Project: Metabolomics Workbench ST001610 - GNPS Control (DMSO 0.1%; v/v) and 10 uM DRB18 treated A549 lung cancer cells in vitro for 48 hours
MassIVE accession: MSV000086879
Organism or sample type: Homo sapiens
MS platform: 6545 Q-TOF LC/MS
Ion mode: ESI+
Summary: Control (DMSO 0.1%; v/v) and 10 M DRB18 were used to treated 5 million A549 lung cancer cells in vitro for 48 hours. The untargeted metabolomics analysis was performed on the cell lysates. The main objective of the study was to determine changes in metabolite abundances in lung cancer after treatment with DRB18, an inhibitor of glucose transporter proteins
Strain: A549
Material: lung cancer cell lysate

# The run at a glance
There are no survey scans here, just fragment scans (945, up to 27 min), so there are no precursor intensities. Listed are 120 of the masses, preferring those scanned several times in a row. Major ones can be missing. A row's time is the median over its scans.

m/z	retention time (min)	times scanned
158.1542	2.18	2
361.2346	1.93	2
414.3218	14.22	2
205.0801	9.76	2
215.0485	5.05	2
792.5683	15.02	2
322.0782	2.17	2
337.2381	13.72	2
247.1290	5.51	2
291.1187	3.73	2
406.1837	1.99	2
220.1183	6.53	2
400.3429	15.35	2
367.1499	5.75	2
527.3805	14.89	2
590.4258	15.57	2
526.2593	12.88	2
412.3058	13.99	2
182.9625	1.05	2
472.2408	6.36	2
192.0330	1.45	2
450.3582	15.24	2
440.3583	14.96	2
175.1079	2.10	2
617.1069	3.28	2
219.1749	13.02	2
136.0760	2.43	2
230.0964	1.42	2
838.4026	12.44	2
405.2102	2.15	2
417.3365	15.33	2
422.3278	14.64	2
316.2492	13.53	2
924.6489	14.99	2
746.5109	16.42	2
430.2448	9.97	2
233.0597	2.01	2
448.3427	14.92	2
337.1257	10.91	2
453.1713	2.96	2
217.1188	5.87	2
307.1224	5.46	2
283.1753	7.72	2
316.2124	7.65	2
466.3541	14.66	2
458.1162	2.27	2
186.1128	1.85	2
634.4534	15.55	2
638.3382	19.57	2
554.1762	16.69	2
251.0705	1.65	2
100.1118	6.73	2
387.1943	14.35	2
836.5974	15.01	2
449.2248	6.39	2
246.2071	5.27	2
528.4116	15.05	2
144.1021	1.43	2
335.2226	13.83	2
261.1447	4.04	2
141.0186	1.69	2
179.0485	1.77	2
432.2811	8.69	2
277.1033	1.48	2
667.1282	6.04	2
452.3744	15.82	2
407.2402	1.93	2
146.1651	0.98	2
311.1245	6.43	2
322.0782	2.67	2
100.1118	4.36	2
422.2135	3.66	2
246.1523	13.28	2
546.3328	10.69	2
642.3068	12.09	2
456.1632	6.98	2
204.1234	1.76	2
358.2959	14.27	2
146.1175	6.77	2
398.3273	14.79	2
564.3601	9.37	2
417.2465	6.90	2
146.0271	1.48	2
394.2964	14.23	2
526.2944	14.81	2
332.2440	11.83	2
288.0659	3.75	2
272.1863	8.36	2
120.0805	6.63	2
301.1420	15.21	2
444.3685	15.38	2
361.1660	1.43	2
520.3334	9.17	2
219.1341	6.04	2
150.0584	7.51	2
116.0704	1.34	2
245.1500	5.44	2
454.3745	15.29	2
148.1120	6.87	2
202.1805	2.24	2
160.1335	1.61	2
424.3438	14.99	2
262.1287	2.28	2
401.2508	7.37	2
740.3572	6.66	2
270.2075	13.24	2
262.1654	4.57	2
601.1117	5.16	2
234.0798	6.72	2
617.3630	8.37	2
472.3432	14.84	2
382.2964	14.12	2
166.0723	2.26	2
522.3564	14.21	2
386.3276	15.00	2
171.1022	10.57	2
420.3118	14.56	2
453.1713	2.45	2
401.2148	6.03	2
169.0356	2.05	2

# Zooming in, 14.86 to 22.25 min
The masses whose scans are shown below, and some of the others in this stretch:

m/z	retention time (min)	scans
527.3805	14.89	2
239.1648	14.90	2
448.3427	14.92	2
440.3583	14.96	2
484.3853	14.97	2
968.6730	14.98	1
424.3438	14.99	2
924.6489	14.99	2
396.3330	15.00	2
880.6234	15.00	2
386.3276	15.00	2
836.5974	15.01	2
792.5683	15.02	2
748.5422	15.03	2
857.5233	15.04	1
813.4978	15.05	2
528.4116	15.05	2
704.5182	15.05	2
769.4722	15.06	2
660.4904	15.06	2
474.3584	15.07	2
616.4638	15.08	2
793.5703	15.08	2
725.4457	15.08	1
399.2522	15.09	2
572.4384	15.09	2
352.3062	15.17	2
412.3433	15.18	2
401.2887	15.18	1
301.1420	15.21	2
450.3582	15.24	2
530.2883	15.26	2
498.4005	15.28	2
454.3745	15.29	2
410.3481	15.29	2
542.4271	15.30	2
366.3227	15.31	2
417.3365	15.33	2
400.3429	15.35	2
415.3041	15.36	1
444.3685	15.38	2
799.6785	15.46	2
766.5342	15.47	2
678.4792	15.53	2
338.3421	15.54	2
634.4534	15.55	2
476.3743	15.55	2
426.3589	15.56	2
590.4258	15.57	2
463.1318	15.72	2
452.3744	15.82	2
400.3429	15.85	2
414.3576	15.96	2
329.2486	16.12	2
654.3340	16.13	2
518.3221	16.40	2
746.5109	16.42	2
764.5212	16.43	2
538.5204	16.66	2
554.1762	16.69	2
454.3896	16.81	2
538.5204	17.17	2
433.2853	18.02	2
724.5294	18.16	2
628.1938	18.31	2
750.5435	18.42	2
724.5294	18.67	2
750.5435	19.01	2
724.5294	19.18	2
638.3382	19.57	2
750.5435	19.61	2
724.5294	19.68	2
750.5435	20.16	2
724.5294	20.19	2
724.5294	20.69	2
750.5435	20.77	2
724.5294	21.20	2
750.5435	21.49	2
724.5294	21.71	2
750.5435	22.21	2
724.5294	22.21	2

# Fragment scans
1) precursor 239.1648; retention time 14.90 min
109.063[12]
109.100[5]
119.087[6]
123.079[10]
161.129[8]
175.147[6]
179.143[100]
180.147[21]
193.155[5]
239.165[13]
Mass differences fit C2H4O2 to 179.143. Tentatively 3,4-Dimethyl-5-pentyl-2-furanpropanoic acid, CCCCCc1oc(CCC(=O)O)c(C)c1C or a related isomer (C14H22O3, [M+H]+). A better scan would help confirm this. (p = 0.53).
Candidates for C14H22O3 [M+H]+, with the chance of each:
- 3,4-Dimethyl-5-pentyl-2-furanpropanoic acid, CCCCCc1oc(CCC(=O)O)c(C)c1C, p=39%
- something else, p=61%

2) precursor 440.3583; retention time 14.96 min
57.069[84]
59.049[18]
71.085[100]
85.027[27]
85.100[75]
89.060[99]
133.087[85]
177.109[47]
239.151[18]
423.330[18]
Mass differences fit NH3 to 423.330. Tentatively CCCCCCCCCCOCCOCCOCCOCCOCCOCCO or a related isomer (C22H46O7, [M+NH4]+). (p = 0.60) Class: Organooxygen compounds.

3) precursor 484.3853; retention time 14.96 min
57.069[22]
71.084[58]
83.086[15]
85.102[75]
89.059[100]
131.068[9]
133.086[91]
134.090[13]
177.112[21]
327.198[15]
Peaks explained: 133.086 C6H13O3+, 89.059 C4H9O2+, 85.102 C6H13+, 71.084 C5H11+. Tentatively CCCCCCCCCCOCCOCCOCCOCCOCCOCCOCCO or a related isomer (C24H50O8, [M+NH4]+). (p = 0.64) Class: Organooxygen compounds.

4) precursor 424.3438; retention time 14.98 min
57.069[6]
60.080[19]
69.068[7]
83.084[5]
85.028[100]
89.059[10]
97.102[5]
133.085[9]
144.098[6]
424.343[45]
Candidate ion formulas, none certain: C25H46NO4+, score 0.79. If C25H46NO4+: assigned product ions: 85.028 C4H5O2+, 60.080 C3H10N+. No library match.

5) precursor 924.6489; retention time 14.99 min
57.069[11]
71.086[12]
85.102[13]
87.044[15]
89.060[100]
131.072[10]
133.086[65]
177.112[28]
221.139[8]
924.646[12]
Fragment formulas: 177.112 C8H17O4+, 133.086 C6H13O3+, 89.060 C4H9O2+. Tentatively CCCCCCCCCCOCCOCCOCCOCCOCCOCCOCCOCCOCCOCCOCCOCCOCCOCCOCCOCCOCCO or a related isomer (C44H90O18, [M+NH4]+). (p = 0.52).
Candidates for C44H90O18 [M+NH4]+, with the chance of each:
- CCCCCCCCCCOCCOCCOCCOCCOCCOCCOCCOCCOCCOCCOCCOCCOCCOCCOCCOCCOCCO, p=41%
- something else, p=59%

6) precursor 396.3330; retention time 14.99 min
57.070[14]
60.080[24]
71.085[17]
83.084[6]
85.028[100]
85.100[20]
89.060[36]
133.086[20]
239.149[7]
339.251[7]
Best ion formula, uncertain: C20H46NO6+. The call may need more than this one scan. (p = 0.58)

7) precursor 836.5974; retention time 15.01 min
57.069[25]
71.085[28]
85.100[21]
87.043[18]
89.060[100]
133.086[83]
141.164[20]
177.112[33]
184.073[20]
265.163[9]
Peaks explained: 133.086 C6H13O3+, 89.060 C4H9O2+. Likely formula C40H82O16 ([M+NH4]+, ion C40H86NO16+). (p = 0.88). Class: Organooxygen compounds.
Candidates for C40H82O16 [M+NH4]+, with the chance of each:
- CCCCCCCCCCOCCOCCOCCOCCOCCOCCOCCOCCOCCOCCOCCOCCOCCOCCOCCO, p=48%
- something else, p=52%

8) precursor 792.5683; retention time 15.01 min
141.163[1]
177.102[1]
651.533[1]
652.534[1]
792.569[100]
Ion formula C38H82NO15+; adduct and structure open. A better scan would help confirm this.

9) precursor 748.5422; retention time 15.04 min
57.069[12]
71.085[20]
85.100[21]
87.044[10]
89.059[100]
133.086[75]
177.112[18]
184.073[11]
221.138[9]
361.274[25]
Likely formula C36H74O14 ([M+NH4]+, ion C36H78NO14+). (p = 0.86).
Candidates for C36H74O14 [M+NH4]+, with the chance of each:
- CCCCCCCCCCOCCOCCOCCOCCOCCOCCOCCOCCOCCOCCOCCOCCOCCO, p=50%
- something else, p=50%

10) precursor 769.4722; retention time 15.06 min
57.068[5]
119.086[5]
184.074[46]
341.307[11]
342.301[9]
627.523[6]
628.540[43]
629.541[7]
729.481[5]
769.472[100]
Elutes with scan 9, and the two masses fit one molecule, C36H74O14, as [M+NH4]+ there and [M+K]+ here. Going by this scan only: By mass alone: 119.086 C9H11+. Formula: undetermined. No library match.

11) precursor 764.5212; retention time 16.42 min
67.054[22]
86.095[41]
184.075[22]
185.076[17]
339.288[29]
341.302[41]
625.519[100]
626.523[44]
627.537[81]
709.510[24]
Fragment formulas: 625.519 C41H69O4+, 339.288 C21H39O3+, 184.075 C12H10NO+, 67.054 C5H7+. Best ion formula, uncertain: C43H75NO8P+.

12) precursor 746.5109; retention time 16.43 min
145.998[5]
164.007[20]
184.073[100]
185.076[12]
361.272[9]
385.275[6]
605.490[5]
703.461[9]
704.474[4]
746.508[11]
Assigned ions: 164.007 C2H8NNaO4P+, 145.998 C2H6NNaO3P+. Best ion formula, uncertain: C41H74NNaO7P+. (p = 0.72) Class: Glycerophospholipids.

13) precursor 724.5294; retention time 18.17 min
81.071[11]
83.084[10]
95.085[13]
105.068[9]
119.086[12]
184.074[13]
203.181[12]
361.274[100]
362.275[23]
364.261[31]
Assigned product ions: 361.274 C23H37O3+, 119.086 C9H11+, 95.085 C7H11+. Ion formula C41H75NO7P+; adduct and structure open. (p = 1.00) Class: Glycerophospholipids.

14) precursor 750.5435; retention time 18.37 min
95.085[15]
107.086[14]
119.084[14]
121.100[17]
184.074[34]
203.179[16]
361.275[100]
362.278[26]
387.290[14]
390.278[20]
Fragment formulas: 387.290 C25H39O3+, 203.179 C15H23+, 184.074 C5H15NO4P+, 121.100 C9H13+, 107.086 C8H11+, 95.085 C7H11+. Ion formula C43H77NO7P+; adduct and structure open. (p = 1.00) Class: Glycerophospholipids.

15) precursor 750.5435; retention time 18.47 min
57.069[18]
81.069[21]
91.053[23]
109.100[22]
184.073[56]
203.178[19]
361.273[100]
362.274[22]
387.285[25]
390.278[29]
Assigned product ions: 390.278 C27H36NO+, 361.273 C23H37O3+, 184.073 C5H15NO4P+, 81.069 C6H9+. Ion formula C43H77NO7P+; adduct and structure open. (p = 0.99) Class: Glycerophospholipids.

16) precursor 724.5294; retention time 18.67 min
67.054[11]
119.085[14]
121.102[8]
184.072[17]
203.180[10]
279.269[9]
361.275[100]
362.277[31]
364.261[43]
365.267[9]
Peaks explained: 119.085 C9H11+, 67.054 C5H7+. Ion formula C41H75NO7P+; adduct and structure open. (p = 1.00) Class: Glycerophospholipids.

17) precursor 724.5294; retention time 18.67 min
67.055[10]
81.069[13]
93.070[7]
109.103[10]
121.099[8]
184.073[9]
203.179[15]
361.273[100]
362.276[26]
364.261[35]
Assigned ions: 361.273 C23H37O3+, 203.179 C15H23+. Ion formula C41H75NO7P+; adduct and structure open. (p = 1.00) Class: Glycerophospholipids.

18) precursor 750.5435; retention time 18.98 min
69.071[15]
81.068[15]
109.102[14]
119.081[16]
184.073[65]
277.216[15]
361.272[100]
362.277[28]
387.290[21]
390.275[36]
Assigned product ions: 361.272 C23H37O3+, 184.073 C5H15NO4P+. Ion formula C43H77NO7P+; adduct and structure open. (p = 0.99) Class: Glycerophospholipids.

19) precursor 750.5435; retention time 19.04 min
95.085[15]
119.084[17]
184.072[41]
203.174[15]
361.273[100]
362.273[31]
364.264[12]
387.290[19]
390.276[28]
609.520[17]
Assigned product ions: 364.264 C25H34NO+, 361.273 C23H37O3+, 184.072 C5H15NO4P+, 95.085 C7H11+. Ion formula C43H77NO7P+; adduct and structure open. (p = 1.00) Class: Glycerophospholipids.

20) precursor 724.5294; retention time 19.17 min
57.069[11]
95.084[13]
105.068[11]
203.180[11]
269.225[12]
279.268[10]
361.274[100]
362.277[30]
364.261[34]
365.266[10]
Assigned ions: 361.274 C23H37O3+, 279.268 C19H35O+, 269.225 C20H29+, 95.084 C7H11+, 57.069 C4H9+. Ion formula C41H75NO7P+; adduct and structure open. (p = 1.00) Class: Glycerophospholipids.

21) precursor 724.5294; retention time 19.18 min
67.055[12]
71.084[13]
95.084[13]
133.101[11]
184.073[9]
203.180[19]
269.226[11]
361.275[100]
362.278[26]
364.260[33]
Assigned product ions: 364.260 C18H39NO4P+, 361.275 C23H37O3+. Ion formula C41H75NO7P+; adduct and structure open. (p = 1.00) Class: Glycerophospholipids.

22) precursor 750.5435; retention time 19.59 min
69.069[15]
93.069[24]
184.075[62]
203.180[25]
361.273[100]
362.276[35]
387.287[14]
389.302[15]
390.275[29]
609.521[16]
Peaks explained: 390.275 C20H41NO4P+, 361.273 C23H37O3+, 184.075 C12H10NO+. Ion formula C43H77NO7P+; adduct and structure open. (p = 1.00) Class: Glycerophospholipids.

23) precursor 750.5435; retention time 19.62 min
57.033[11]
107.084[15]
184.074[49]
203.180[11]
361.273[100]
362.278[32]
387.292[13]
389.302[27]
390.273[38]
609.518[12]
Assigned product ions: 389.302 C25H41O3+, 361.273 C23H37O3+, 203.180 C15H23+, 184.074 C5H15NO4P+. Ion formula C43H77NO7P+; adduct and structure open. (p = 1.00) Class: Glycerophospholipids.

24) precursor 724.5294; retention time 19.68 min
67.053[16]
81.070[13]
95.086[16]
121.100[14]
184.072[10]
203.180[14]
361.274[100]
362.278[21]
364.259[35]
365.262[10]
Fragment formulas: 364.259 C18H39NO4P+, 361.274 C23H37O3+, 95.086 C7H11+. Ion formula C41H75NO7P+; adduct and structure open. (p = 1.00) Class: Glycerophospholipids.

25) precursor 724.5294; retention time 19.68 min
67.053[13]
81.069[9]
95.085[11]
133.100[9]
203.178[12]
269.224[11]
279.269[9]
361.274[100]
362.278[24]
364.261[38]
Fragment formulas: 361.274 C23H37O3+, 269.224 C20H29+, 203.178 C15H23+, 95.085 C7H11+. Ion formula C41H75NO7P+; adduct and structure open. (p = 1.00) Class: Glycerophospholipids.

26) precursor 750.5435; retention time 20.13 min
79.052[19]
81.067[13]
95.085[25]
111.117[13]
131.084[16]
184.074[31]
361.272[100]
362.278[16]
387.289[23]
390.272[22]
Fragments: 361.272 C23H37O3+, 184.074 C5H15NO4P+, 95.085 C7H11+. Ion formula C43H77NO7P+; adduct and structure open. (p = 0.99)

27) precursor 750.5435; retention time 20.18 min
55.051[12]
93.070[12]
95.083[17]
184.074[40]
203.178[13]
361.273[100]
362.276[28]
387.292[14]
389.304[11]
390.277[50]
Assigned product ions: 361.273 C23H37O3+, 203.178 C15H23+. Ion formula C43H77NO7P+; adduct and structure open. (p = 1.00) Class: Glycerophospholipids.

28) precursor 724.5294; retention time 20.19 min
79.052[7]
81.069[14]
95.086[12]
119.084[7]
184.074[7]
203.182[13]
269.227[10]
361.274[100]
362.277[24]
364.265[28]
Fragment formulas: 364.265 C25H34NO+, 361.274 C23H37O3+, 95.086 C7H11+. Ion formula C41H75NO7P+; adduct and structure open. (p = 1.00) Class: Glycerophospholipids.

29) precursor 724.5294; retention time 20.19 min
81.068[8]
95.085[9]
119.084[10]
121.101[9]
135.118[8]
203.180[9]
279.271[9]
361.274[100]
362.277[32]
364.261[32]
Fragment formulas: 361.274 C23H37O3+, 119.084 C9H11+. Ion formula C41H75NO7P+; adduct and structure open. (p = 1.00) Class: Glycerophospholipids.

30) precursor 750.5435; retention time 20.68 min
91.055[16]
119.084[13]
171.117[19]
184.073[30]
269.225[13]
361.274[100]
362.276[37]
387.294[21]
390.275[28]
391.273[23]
Peaks explained: 390.275 C20H41NO4P+, 361.274 C23H37O3+, 184.073 C5H15NO4P+. Ion formula C43H77NO7P+; adduct and structure open. (p = 0.99) Class: Glycerophospholipids.

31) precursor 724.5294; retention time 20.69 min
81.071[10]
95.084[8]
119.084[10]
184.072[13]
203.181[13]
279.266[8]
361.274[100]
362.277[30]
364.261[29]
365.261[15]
Peaks explained: 361.274 C23H37O3+, 279.266 C19H35O+, 184.072 C5H15NO4P+. Ion formula C41H75NO7P+; adduct and structure open. (p = 0.99)

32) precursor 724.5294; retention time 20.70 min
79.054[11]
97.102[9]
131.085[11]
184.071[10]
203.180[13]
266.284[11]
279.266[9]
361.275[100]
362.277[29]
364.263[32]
Assigned ions: 364.263 C25H34NO+, 361.275 C23H37O3+, 266.284 C18H36N+, 131.085 C10H11+. Ion formula C41H75NO7P+; adduct and structure open. (p = 1.00)

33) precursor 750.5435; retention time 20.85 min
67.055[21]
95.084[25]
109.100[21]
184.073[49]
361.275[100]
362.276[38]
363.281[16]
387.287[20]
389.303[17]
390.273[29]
Fragment formulas: 361.275 C23H37O3+, 184.073 C5H15NO4P+. Ion formula C43H77NO7P+; adduct and structure open. (p = 0.99)

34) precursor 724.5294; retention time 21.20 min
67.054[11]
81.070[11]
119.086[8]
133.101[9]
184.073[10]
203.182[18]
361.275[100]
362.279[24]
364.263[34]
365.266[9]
Assigned ions: 364.263 C25H34NO+, 184.073 C5H15NO4P+, 133.101 C10H13+, 119.086 C9H11+, 81.070 C6H9+, 67.054 C5H7+. Ion formula C41H75NO7P+; adduct and structure open. (p = 1.00) Class: Glycerophospholipids.

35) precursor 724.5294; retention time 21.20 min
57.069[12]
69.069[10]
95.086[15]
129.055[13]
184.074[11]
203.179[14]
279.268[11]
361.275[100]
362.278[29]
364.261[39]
Assigned product ions: 279.268 C19H35O+, 203.179 C15H23+, 184.074 C5H15NO4P+, 129.055 C6H9O3+, 95.086 C7H11+, 57.069 C4H9+. Ion formula C41H75NO7P+; adduct and structure open. (p = 1.00) Class: Glycerophospholipids.

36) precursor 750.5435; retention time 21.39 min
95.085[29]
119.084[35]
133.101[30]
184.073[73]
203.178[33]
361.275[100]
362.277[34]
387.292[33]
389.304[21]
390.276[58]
Fragment formulas: 184.073 C5H15NO4P+, 133.101 C10H13+, 95.085 C7H11+. Ion formula C43H77NO7P+; adduct and structure open. (p = 0.99) Class: Glycerophospholipids.

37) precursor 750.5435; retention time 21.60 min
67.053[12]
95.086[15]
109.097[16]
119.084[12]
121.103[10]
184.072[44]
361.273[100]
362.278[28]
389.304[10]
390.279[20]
Assigned product ions: 361.273 C23H37O3+, 184.072 C5H15NO4P+. Ion formula C43H77NO7P+; adduct and structure open. (p = 1.00) Class: Glycerophospholipids.

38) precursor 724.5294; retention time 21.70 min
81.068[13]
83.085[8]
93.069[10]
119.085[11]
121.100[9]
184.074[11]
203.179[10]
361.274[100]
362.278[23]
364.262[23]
Ion formula C41H75NO7P+; adduct and structure open. (p = 1.00) Class: Glycerophospholipids.

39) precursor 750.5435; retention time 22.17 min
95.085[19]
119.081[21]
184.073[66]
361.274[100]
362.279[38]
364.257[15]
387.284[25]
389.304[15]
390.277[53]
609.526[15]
Assigned product ions: 361.274 C23H37O3+, 184.073 C5H15NO4P+. Ion formula C43H77NO7P+; adduct and structure open. (p = 1.00)

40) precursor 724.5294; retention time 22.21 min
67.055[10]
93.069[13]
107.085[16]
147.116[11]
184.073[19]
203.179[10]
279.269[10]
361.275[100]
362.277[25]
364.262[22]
Fragment formulas: 361.275 C23H37O3+, 184.073 C5H15NO4P+, 147.116 C11H15+, 107.085 C8H11+, 93.069 C7H9+, 67.055 C5H7+. Ion formula C41H75NO7P+; adduct and structure open. (p = 1.00) Class: Glycerophospholipids.

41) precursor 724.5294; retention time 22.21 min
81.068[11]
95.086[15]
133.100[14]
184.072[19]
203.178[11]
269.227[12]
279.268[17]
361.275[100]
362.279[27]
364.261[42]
Ion formula C41H75NO7P+; adduct and structure open. (p = 1.00)

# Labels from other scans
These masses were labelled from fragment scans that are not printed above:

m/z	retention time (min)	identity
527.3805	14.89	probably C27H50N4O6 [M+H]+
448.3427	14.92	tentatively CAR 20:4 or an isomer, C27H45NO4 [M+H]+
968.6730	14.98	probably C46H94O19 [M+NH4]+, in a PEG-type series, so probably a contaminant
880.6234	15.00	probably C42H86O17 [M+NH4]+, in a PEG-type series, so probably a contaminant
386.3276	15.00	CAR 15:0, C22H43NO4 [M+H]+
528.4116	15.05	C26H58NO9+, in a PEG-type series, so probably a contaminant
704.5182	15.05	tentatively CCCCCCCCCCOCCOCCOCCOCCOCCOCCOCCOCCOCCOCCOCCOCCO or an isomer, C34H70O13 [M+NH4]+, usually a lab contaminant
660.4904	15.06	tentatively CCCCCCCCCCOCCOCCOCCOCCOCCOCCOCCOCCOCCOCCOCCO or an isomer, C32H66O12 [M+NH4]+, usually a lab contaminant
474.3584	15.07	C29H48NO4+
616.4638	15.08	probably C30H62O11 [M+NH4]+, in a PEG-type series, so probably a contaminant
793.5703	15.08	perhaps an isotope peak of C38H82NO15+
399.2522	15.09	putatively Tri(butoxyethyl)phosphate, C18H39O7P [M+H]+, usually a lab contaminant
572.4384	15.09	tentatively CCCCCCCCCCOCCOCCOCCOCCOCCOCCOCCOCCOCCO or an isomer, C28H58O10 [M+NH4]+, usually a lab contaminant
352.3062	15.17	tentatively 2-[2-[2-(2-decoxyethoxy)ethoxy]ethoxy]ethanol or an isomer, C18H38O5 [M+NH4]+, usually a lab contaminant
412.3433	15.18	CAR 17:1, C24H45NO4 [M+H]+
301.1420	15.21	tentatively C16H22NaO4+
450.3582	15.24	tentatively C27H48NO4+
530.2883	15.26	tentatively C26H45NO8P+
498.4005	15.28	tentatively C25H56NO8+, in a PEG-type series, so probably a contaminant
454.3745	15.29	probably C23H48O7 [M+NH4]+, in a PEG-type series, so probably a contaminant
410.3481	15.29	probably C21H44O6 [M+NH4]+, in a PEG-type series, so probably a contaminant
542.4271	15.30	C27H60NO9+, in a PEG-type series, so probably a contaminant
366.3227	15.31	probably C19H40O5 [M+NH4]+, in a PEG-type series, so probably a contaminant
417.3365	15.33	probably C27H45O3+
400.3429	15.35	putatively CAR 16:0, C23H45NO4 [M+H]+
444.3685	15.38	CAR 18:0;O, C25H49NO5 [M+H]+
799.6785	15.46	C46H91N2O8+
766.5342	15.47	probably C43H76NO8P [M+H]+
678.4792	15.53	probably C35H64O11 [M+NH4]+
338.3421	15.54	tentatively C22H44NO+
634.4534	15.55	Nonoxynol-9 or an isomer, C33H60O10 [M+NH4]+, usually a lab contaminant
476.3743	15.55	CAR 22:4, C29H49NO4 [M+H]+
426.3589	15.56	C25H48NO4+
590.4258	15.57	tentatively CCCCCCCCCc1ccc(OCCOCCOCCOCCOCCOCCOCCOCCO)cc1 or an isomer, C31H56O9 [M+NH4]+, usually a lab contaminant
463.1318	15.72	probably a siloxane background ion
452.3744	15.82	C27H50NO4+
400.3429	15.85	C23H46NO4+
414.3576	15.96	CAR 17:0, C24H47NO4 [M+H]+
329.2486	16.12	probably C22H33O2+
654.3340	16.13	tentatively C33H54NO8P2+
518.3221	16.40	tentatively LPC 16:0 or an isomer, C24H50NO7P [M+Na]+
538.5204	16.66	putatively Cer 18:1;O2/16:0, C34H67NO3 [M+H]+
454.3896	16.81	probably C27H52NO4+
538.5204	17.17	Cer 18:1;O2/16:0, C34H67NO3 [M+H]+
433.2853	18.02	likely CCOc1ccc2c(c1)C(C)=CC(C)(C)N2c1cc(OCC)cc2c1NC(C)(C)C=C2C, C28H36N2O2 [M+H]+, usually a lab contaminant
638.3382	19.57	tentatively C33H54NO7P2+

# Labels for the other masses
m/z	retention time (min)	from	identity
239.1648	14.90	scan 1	tentatively 3,4-Dimethyl-5-pentyl-2-furanpropanoic acid or an isomer, C14H22O3 [M+H]+
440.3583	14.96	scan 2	tentatively CCCCCCCCCCOCCOCCOCCOCCOCCOCCO or an isomer, C22H46O7 [M+NH4]+, usually a lab contaminant
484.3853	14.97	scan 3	tentatively CCCCCCCCCCOCCOCCOCCOCCOCCOCCOCCO or an isomer, C24H50O8 [M+NH4]+, usually a lab contaminant
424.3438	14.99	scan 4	no label
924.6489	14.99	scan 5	tentatively CCCCCCCCCCOCCOCCOCCOCCOCCOCCOCCOCCOCCOCCOCCOCCOCCOCCOCCOCCOCCO or an isomer, C44H90O18 [M+NH4]+, usually a lab contaminant
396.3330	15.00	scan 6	tentatively C20H46NO6+, in a PEG-type series, so probably a contaminant
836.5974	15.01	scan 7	probably C40H82O16 [M+NH4]+, in a PEG-type series, so probably a contaminant
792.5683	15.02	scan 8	probably C38H82NO15+, in a PEG-type series, so probably a contaminant
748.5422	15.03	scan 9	probably C36H74O14 [M+NH4]+, in a PEG-type series, so probably a contaminant
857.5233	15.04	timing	probably [M+K]+ of the molecule that gives 836.5974 (C40H82O16), in a PEG-type series, so probably a contaminant
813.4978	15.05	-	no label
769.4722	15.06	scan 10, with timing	probably [M+K]+ of the molecule that gives 748.5422 (C36H74O14), in a PEG-type series, so probably a contaminant
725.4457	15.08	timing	probably [M+K]+ of the molecule that gives 704.5182 (C34H70O13), usually a lab contaminant
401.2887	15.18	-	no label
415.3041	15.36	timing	probably [M+Na]+ of the molecule that gives 410.3481 (C21H44O6), in a PEG-type series, so probably a contaminant
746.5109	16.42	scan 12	tentatively C41H74NNaO7P+
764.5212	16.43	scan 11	tentatively C43H75NO8P+
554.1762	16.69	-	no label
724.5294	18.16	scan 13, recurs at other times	C41H75NO7P+ (perhaps background, or a peak's tail)
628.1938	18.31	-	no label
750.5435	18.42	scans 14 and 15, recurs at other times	C43H77NO7P+ (perhaps background, or a peak's tail)
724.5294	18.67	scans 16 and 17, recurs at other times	C41H75NO7P+ (perhaps background, or a peak's tail)
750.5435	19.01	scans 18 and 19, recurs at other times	C43H77NO7P+ (perhaps background, or a peak's tail)
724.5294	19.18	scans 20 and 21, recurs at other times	C41H75NO7P+ (perhaps background, or a peak's tail)
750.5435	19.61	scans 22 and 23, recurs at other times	C43H77NO7P+ (perhaps background, or a peak's tail)
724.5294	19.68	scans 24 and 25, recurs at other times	C41H75NO7P+ (perhaps background, or a peak's tail)
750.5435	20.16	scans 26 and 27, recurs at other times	C43H77NO7P+ (perhaps background, or a peak's tail)
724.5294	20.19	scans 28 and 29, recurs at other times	C41H75NO7P+ (perhaps background, or a peak's tail)
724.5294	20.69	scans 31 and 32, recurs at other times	C41H75NO7P+ (perhaps background, or a peak's tail)
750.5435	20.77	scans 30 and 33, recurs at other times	C43H77NO7P+ (perhaps background, or a peak's tail)
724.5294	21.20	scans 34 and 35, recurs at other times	C41H75NO7P+ (perhaps background, or a peak's tail)
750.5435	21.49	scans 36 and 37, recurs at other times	C43H77NO7P+ (perhaps background, or a peak's tail)
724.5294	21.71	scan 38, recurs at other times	C41H75NO7P+ (perhaps background, or a peak's tail)
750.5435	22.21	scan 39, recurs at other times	C43H77NO7P+ (perhaps background, or a peak's tail)
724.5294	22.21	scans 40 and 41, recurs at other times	C41H75NO7P+ (perhaps background, or a peak's tail)

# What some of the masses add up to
- At 15.01 min, 2 masses probably come from one molecule, C40H82O16, in a PEG-type series, so probably a contaminant: 836.5974 [M+NH4]+ and 857.5233 [M+K]+.
- At 15.03 min, 2 masses probably come from one molecule, C36H74O14, in a PEG-type series, so probably a contaminant: 748.5422 [M+NH4]+ and 769.4722 [M+K]+.
- At 15.05 min, 2 masses probably come from one molecule, tentatively CCCCCCCCCCOCCOCCOCCOCCOCCOCCOCCOCCOCCOCCOCCOCCO or an isomer (C34H70O13), usually a lab contaminant: 704.5182 [M+NH4]+ and 725.4457 [M+K]+.
- At 15.29 min, 2 masses probably come from one molecule, C21H44O6, in a PEG-type series, so probably a contaminant: 410.3481 [M+NH4]+ and 415.3041 [M+Na]+.